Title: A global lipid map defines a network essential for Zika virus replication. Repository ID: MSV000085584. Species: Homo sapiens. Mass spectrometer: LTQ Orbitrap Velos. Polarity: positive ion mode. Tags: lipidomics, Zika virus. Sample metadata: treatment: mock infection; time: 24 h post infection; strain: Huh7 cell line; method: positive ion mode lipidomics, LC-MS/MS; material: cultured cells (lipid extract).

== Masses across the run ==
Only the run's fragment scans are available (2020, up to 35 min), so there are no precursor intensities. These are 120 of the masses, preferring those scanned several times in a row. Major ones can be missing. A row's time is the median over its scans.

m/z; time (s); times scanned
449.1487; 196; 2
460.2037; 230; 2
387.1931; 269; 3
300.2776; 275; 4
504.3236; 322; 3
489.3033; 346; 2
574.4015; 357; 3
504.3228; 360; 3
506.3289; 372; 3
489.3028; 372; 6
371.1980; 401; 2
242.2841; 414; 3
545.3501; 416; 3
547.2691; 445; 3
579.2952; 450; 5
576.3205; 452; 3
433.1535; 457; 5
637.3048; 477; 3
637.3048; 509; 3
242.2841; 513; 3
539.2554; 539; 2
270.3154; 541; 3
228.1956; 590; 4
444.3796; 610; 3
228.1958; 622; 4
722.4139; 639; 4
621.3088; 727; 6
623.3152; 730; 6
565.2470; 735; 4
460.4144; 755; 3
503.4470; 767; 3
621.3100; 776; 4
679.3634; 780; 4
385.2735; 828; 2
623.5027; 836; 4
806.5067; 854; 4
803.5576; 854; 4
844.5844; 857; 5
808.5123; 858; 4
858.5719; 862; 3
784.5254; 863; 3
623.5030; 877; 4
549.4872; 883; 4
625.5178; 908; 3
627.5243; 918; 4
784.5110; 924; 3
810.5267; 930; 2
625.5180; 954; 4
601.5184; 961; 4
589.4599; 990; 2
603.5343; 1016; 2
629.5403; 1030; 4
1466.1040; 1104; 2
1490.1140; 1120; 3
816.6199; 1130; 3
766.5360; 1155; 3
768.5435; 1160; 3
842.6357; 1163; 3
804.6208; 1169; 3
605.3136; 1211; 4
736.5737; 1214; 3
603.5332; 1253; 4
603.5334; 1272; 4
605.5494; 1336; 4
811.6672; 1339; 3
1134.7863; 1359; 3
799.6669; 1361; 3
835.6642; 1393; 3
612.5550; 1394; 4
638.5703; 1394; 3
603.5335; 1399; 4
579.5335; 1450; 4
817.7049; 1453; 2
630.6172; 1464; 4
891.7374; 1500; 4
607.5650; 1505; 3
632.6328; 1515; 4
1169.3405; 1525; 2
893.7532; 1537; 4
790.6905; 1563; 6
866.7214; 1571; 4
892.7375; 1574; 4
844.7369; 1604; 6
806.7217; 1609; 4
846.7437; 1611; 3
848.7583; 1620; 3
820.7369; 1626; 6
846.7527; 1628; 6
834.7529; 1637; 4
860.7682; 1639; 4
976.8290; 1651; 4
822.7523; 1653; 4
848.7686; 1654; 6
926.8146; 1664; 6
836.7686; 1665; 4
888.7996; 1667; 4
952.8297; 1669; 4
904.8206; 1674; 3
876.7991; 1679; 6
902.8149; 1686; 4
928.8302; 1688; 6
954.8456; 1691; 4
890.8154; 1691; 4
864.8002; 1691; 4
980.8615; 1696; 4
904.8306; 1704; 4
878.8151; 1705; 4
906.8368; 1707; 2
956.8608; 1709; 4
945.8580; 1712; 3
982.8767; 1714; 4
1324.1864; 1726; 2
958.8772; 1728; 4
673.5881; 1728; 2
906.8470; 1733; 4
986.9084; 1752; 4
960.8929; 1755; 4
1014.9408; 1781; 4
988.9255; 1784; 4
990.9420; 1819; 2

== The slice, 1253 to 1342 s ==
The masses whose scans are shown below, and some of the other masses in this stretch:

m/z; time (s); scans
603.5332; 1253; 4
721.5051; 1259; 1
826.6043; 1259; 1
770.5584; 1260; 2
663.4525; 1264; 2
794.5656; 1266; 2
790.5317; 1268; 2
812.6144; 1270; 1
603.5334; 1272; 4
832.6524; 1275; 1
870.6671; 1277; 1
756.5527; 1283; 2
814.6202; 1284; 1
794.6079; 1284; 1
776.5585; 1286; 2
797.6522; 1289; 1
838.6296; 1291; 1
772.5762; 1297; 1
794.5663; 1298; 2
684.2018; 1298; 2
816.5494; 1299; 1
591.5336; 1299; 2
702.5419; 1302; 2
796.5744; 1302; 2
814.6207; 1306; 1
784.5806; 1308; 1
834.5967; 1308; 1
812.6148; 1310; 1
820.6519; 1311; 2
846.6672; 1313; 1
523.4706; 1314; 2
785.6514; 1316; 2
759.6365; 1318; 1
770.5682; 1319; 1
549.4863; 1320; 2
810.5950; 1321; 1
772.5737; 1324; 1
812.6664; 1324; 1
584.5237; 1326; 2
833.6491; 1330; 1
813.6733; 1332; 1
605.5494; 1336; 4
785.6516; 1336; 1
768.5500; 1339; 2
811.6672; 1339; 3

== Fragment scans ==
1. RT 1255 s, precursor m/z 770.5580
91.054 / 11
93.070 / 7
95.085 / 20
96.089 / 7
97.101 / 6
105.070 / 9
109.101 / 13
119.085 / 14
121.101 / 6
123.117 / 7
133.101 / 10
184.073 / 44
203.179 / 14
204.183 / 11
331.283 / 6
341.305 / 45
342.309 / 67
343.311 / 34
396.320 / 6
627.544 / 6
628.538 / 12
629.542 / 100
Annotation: Neutral losses: C2H8NO4P to 629.542. By mass alone: 133.101 C10H13+, 123.117 C9H15+, 121.101 C9H13+, 119.085 C9H11+, 109.101 C8H13+, 105.070 C8H9+, 97.101 C7H13+, 95.085 C7H11+, 93.070 C7H9+, 91.054 C7H7+. No formula scored well. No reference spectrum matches.

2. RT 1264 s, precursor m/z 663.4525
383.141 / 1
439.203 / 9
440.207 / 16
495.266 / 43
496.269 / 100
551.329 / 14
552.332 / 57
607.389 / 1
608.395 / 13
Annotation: [M+H]+ of C42H63O4P, probably Tris(2,4-di-tert-butylphenyl)phosphate, CC(C)(C)c1ccc(OP(=O)(Oc2ccc(C(C)(C)C)cc2C(C)(C)C)Oc2ccc(C(C)(C)C)cc2C(C)(C)C)c(C(C)(C)C)c1.

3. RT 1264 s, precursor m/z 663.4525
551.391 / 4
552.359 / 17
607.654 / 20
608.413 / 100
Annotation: [M+H]+ of C42H63O4P, probably Tris(2,4-di-tert-butylphenyl)phosphate, CC(C)(C)c1ccc(OP(=O)(Oc2ccc(C(C)(C)C)cc2C(C)(C)C)Oc2ccc(C(C)(C)C)cc2C(C)(C)C)c(C(C)(C)C)c1. A better scan would help confirm this. Estimated probability 0.78.
Possible structures for C42H63O4P [M+H]+ (probability):
- Tris(2,4-di-tert-butylphenyl)phosphate, CC(C)(C)c1ccc(OP(=O)(Oc2ccc(C(C)(C)C)cc2C(C)(C)C)Oc2ccc(C(C)(C)C)cc2C(C)(C)C)c(C(C)(C)C)c1, p=0.78
- something else, p=0.22

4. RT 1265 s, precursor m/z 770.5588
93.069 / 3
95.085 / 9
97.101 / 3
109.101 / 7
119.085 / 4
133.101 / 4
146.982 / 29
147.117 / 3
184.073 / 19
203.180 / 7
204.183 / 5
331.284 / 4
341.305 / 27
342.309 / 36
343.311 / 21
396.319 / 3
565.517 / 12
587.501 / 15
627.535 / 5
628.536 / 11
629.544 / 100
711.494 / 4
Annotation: By mass alone: 109.101 C8H13+, 95.085 C7H11+. No formula scored well. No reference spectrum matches.

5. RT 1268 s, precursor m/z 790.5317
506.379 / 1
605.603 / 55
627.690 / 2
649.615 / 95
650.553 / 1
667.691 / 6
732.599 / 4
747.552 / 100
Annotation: Best ion formula, uncertain: C43H78NNaO8P+. A better scan would help confirm this. Some main peaks are unassigned, so the spectrum may be mixed.

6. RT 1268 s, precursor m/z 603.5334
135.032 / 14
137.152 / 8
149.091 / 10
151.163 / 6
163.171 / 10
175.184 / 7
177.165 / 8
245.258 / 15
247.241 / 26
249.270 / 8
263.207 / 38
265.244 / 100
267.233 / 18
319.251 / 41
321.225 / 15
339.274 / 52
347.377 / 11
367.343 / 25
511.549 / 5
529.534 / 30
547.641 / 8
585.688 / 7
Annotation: Best ion formula, uncertain: C39H71O4+. A better scan would help confirm this.

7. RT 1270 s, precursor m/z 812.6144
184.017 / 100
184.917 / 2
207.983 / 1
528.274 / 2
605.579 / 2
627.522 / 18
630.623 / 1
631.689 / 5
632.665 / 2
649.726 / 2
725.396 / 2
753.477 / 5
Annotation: Best ion formula, uncertain: C46H87NO8P+. A better scan would help confirm this.

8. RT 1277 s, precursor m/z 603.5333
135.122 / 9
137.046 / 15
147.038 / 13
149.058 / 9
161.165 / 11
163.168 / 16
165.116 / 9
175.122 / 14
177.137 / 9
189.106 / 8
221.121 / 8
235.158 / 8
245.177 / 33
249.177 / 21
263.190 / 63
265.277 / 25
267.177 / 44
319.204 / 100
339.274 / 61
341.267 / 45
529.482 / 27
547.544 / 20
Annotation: The ion is C39H71O4+. A better scan would help confirm this.

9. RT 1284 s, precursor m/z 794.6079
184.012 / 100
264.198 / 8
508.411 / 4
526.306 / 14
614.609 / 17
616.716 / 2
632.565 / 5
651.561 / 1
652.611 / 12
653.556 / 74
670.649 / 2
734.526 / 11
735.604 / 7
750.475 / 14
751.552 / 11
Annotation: Best ion formula, uncertain: C46H85NO7P+. A better scan would help confirm this. Estimated probability 0.71.
Peaks:
- 526.306 = C28H47O7P+•
- 614.609 = C38H80NO4+ (C8H5O3P lost)
- 734.526 = C43H75O7P+•
- 735.604 = C45H84O5P+ (CHNO2 lost)
- 751.552 = C43H78NO7P+•

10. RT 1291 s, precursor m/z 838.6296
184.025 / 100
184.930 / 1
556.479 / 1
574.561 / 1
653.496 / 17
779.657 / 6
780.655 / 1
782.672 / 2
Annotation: Best ion formula, uncertain: C48H89NO8P+.

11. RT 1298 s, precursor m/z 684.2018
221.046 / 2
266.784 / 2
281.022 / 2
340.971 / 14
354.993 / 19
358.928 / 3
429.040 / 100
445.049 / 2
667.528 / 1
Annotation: Likely siloxane background ion. A better scan would help confirm this. Estimated probability 0.93.

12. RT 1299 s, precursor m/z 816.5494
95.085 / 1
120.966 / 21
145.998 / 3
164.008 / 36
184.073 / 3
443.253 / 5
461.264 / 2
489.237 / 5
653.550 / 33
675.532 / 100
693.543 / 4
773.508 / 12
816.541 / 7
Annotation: [M+Na]+ of PE 40:5, C45H80NO8P. Estimated probability 0.93.
Peaks:
- 164.008 = C2H8NNaO4P+
- 443.253 = C21H41NaO6P+
- 489.237 = C25H39NaO6P+
- 773.508 = C43H75NaO8P+ (C2H5N lost)

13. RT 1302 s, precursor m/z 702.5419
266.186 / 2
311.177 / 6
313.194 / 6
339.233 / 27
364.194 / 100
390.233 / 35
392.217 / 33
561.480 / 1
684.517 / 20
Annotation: The ion is C39H77NO7P+. A better scan would help confirm this.

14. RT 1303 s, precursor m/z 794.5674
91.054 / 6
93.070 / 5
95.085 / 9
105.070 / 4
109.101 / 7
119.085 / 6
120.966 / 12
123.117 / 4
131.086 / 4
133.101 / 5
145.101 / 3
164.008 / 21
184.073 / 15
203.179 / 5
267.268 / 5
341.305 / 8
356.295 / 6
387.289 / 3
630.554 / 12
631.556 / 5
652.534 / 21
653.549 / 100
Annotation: Elutes with scan 12, and the two masses fit one molecule, C45H80NO8P, as [M+Na]+ there and [M+H]+ here. So this ion is probably C45H81NO8P+.
Peaks:
- 91.054 = C7H7+
- 93.070 = C7H9+
- 95.085 = C7H11+
- 105.070 = C8H9+
- 109.101 = C8H13+
- 119.085 = C9H11+
- 131.086 = C10H11+
- 133.101 = C10H13+
- 184.073 = C5H15NO4P+
- 203.179 = C15H23+
- 267.268 = C18H35O+
- 341.305 = C21H41O3+
- 356.295 = C24H38NO+
- 653.549 = C43H73O4+ (C2H8NO4P lost)

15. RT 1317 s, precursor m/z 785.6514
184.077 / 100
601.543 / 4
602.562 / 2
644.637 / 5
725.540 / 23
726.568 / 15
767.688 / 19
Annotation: Probably SM 40:2;O2, C45H89N2O6P, as [M+H]+. Estimated probability 0.88.

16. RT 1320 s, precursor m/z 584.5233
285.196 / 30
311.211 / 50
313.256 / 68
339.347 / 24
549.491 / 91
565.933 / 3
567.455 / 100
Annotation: Best ion formula, uncertain: C35H70NO5+. Some main peaks are unassigned, so the spectrum may be mixed.

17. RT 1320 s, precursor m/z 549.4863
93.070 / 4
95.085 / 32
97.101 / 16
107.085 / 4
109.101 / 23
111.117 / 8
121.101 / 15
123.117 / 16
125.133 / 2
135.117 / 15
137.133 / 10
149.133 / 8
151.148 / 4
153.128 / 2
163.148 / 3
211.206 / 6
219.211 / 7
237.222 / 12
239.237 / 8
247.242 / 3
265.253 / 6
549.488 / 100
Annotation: The ion is C35H65O4+. Estimated probability 0.99.
Peaks:
- 93.070 = C7H9+
- 95.085 = C7H11+
- 97.101 = C7H13+
- 107.085 = C8H11+
- 109.101 = C8H13+
- 111.117 = C8H15+
- 121.101 = C9H13+
- 123.117 = C9H15+
- 125.133 = C9H17+
- 135.117 = C10H15+
- 137.133 = C10H17+
- 149.133 = C11H17+
- 151.148 = C11H19+
- 153.128 = C10H17O+
- 163.148 = C12H19+
- 211.206 = C14H27O+
- 219.211 = C16H27+
- 237.222 = C16H29O+
- 239.237 = C16H31O+
- 247.242 = C18H31+
- 265.253 = C18H33O+
- 549.488 = precursor

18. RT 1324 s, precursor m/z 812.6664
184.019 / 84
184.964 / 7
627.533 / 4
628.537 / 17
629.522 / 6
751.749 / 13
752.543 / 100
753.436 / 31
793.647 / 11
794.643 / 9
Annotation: Best ion formula, uncertain: C47H92N2O6P+. The selected precursor is its M+1 isotope peak.

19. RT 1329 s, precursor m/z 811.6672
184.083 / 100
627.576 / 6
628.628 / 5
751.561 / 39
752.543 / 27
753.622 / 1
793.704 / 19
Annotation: Best ion formula, uncertain: C47H92N2O6P+. Estimated probability 0.51.
Peaks:
- 184.083 = C8H12N2O3+•

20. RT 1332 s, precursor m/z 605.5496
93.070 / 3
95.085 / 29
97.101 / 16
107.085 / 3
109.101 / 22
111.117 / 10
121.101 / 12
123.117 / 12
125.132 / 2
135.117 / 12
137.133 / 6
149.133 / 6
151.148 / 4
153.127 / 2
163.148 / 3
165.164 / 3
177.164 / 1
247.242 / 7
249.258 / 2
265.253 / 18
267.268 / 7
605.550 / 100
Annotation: The ion is C39H73O4+. Estimated probability 1.00. Class: Glycerolipids.
Peaks:
- 93.070 = C7H9+
- 95.085 = C7H11+
- 97.101 = C7H13+
- 107.085 = C8H11+
- 109.101 = C8H13+
- 111.117 = C8H15+
- 121.101 = C9H13+
- 123.117 = C9H15+
- 125.132 = C9H17+
- 135.117 = C10H15+
- 137.133 = C10H17+
- 149.133 = C11H17+
- 151.148 = C11H19+
- 153.127 = C10H17O+
- 163.148 = C12H19+
- 165.164 = C12H21+
- 177.164 = C13H21+
- 247.242 = C18H31+
- 249.258 = C18H33+
- 265.253 = C18H33O+
- 267.268 = C18H35O+
- 605.550 = precursor

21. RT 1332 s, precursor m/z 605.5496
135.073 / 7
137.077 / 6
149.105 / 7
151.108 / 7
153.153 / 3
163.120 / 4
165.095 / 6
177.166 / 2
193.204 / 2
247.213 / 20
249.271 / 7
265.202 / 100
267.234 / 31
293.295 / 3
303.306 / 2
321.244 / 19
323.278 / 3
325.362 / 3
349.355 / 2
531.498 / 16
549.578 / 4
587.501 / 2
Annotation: Best ion formula, uncertain: C39H73O4+.

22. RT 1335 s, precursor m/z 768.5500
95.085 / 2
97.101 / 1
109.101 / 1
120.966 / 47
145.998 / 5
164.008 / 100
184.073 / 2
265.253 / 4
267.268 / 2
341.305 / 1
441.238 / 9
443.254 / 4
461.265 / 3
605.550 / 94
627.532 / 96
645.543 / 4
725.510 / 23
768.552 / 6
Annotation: [M+Na]+ of PE 36:1, C41H80NO8P. Estimated probability 0.97.
Peaks:
- 145.998 = C2H6NNaO3P+
- 164.008 = C2H8NNaO4P+
- 441.238 = C21H39NaO6P+
- 605.550 = C39H73O4+ (C2H7NNaO4P lost)
- 627.532 = C39H72NaO4+ (C2H8NO4P lost)
- 725.510 = C39H75NaO8P+ (C2H5N lost)
- 768.552 = precursor

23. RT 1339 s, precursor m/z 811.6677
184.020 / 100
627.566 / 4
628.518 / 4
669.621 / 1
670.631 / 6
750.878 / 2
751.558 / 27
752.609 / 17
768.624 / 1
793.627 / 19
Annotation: Best ion formula, uncertain: C47H92N2O6P+. This ion alone may not settle the call.

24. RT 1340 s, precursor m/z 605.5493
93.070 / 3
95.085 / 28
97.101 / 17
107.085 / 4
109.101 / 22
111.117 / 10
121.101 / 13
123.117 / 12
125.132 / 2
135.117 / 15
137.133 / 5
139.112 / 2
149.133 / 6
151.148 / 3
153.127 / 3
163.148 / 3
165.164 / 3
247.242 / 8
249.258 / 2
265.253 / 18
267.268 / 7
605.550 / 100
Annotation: The ion is C39H73O4+. Estimated probability 0.96. Class: Glycerolipids.
Peaks:
- 93.070 = C7H9+
- 95.085 = C7H11+
- 97.101 = C7H13+
- 107.085 = C8H11+
- 109.101 = C8H13+
- 111.117 = C8H15+
- 121.101 = C9H13+
- 123.117 = C9H15+
- 125.132 = C9H17+
- 135.117 = C10H15+
- 137.133 = C10H17+
- 139.112 = C9H15O+
- 149.133 = C11H17+
- 151.148 = C11H19+
- 153.127 = C10H17O+
- 163.148 = C12H19+
- 165.164 = C12H21+
- 247.242 = C18H31+
- 249.258 = C18H33+
- 265.253 = C18H33O+
- 267.268 = C18H35O+
- 605.550 = precursor

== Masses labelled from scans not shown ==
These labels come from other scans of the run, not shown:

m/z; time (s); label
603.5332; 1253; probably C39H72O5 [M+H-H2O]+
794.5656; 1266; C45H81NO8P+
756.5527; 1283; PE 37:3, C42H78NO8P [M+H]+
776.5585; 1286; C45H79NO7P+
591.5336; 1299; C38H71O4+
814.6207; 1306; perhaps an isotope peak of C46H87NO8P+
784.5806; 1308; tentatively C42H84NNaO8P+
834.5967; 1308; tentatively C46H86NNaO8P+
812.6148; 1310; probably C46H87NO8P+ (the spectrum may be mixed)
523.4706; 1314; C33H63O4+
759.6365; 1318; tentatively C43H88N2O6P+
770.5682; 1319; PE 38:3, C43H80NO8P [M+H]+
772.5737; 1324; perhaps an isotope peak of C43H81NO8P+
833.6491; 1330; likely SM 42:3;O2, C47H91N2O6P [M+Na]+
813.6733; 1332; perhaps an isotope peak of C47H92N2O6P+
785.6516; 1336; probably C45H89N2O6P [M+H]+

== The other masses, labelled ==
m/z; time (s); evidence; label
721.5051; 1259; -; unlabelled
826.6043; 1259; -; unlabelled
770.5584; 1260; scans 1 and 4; unlabelled
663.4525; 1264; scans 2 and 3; likely Tris(2,4-di-tert-butylphenyl)phosphate, C42H63O4P [M+H]+, usually a lab contaminant
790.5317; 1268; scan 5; tentatively C43H78NNaO8P+ (the spectrum may be mixed)
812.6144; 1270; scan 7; tentatively C46H87NO8P+
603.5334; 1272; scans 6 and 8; tentatively C39H71O4+
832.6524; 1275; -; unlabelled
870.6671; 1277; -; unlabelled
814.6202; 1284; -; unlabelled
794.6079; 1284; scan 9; tentatively C46H85NO7P+
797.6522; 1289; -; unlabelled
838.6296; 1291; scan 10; tentatively C48H89NO8P+
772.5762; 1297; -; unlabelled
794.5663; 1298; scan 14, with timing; probably [M+H]+ of the molecule that gives 816.5494 (PE 40:5)
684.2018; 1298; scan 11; probably a siloxane background ion
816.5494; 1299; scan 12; PE 40:5, C45H80NO8P [M+Na]+
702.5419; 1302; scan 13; probably C39H77NO7P+
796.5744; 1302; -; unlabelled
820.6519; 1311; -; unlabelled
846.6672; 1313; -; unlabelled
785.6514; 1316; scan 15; likely SM 40:2;O2, C45H89N2O6P [M+H]+
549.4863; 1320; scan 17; C35H65O4+
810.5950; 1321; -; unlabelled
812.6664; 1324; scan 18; perhaps an isotope peak of C47H92N2O6P+
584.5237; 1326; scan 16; tentatively C35H70NO5+ (the spectrum may be mixed)
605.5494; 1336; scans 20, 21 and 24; C39H73O4+
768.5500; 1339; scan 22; PE 36:1, C41H80NO8P [M+Na]+
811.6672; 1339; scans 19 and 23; tentatively C47H92N2O6P+

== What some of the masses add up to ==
- At 1299 s, 2 masses probably come from one molecule, PE 40:5 (C45H80NO8P): 816.5494 [M+Na]+ and 794.5663 [M+H]+.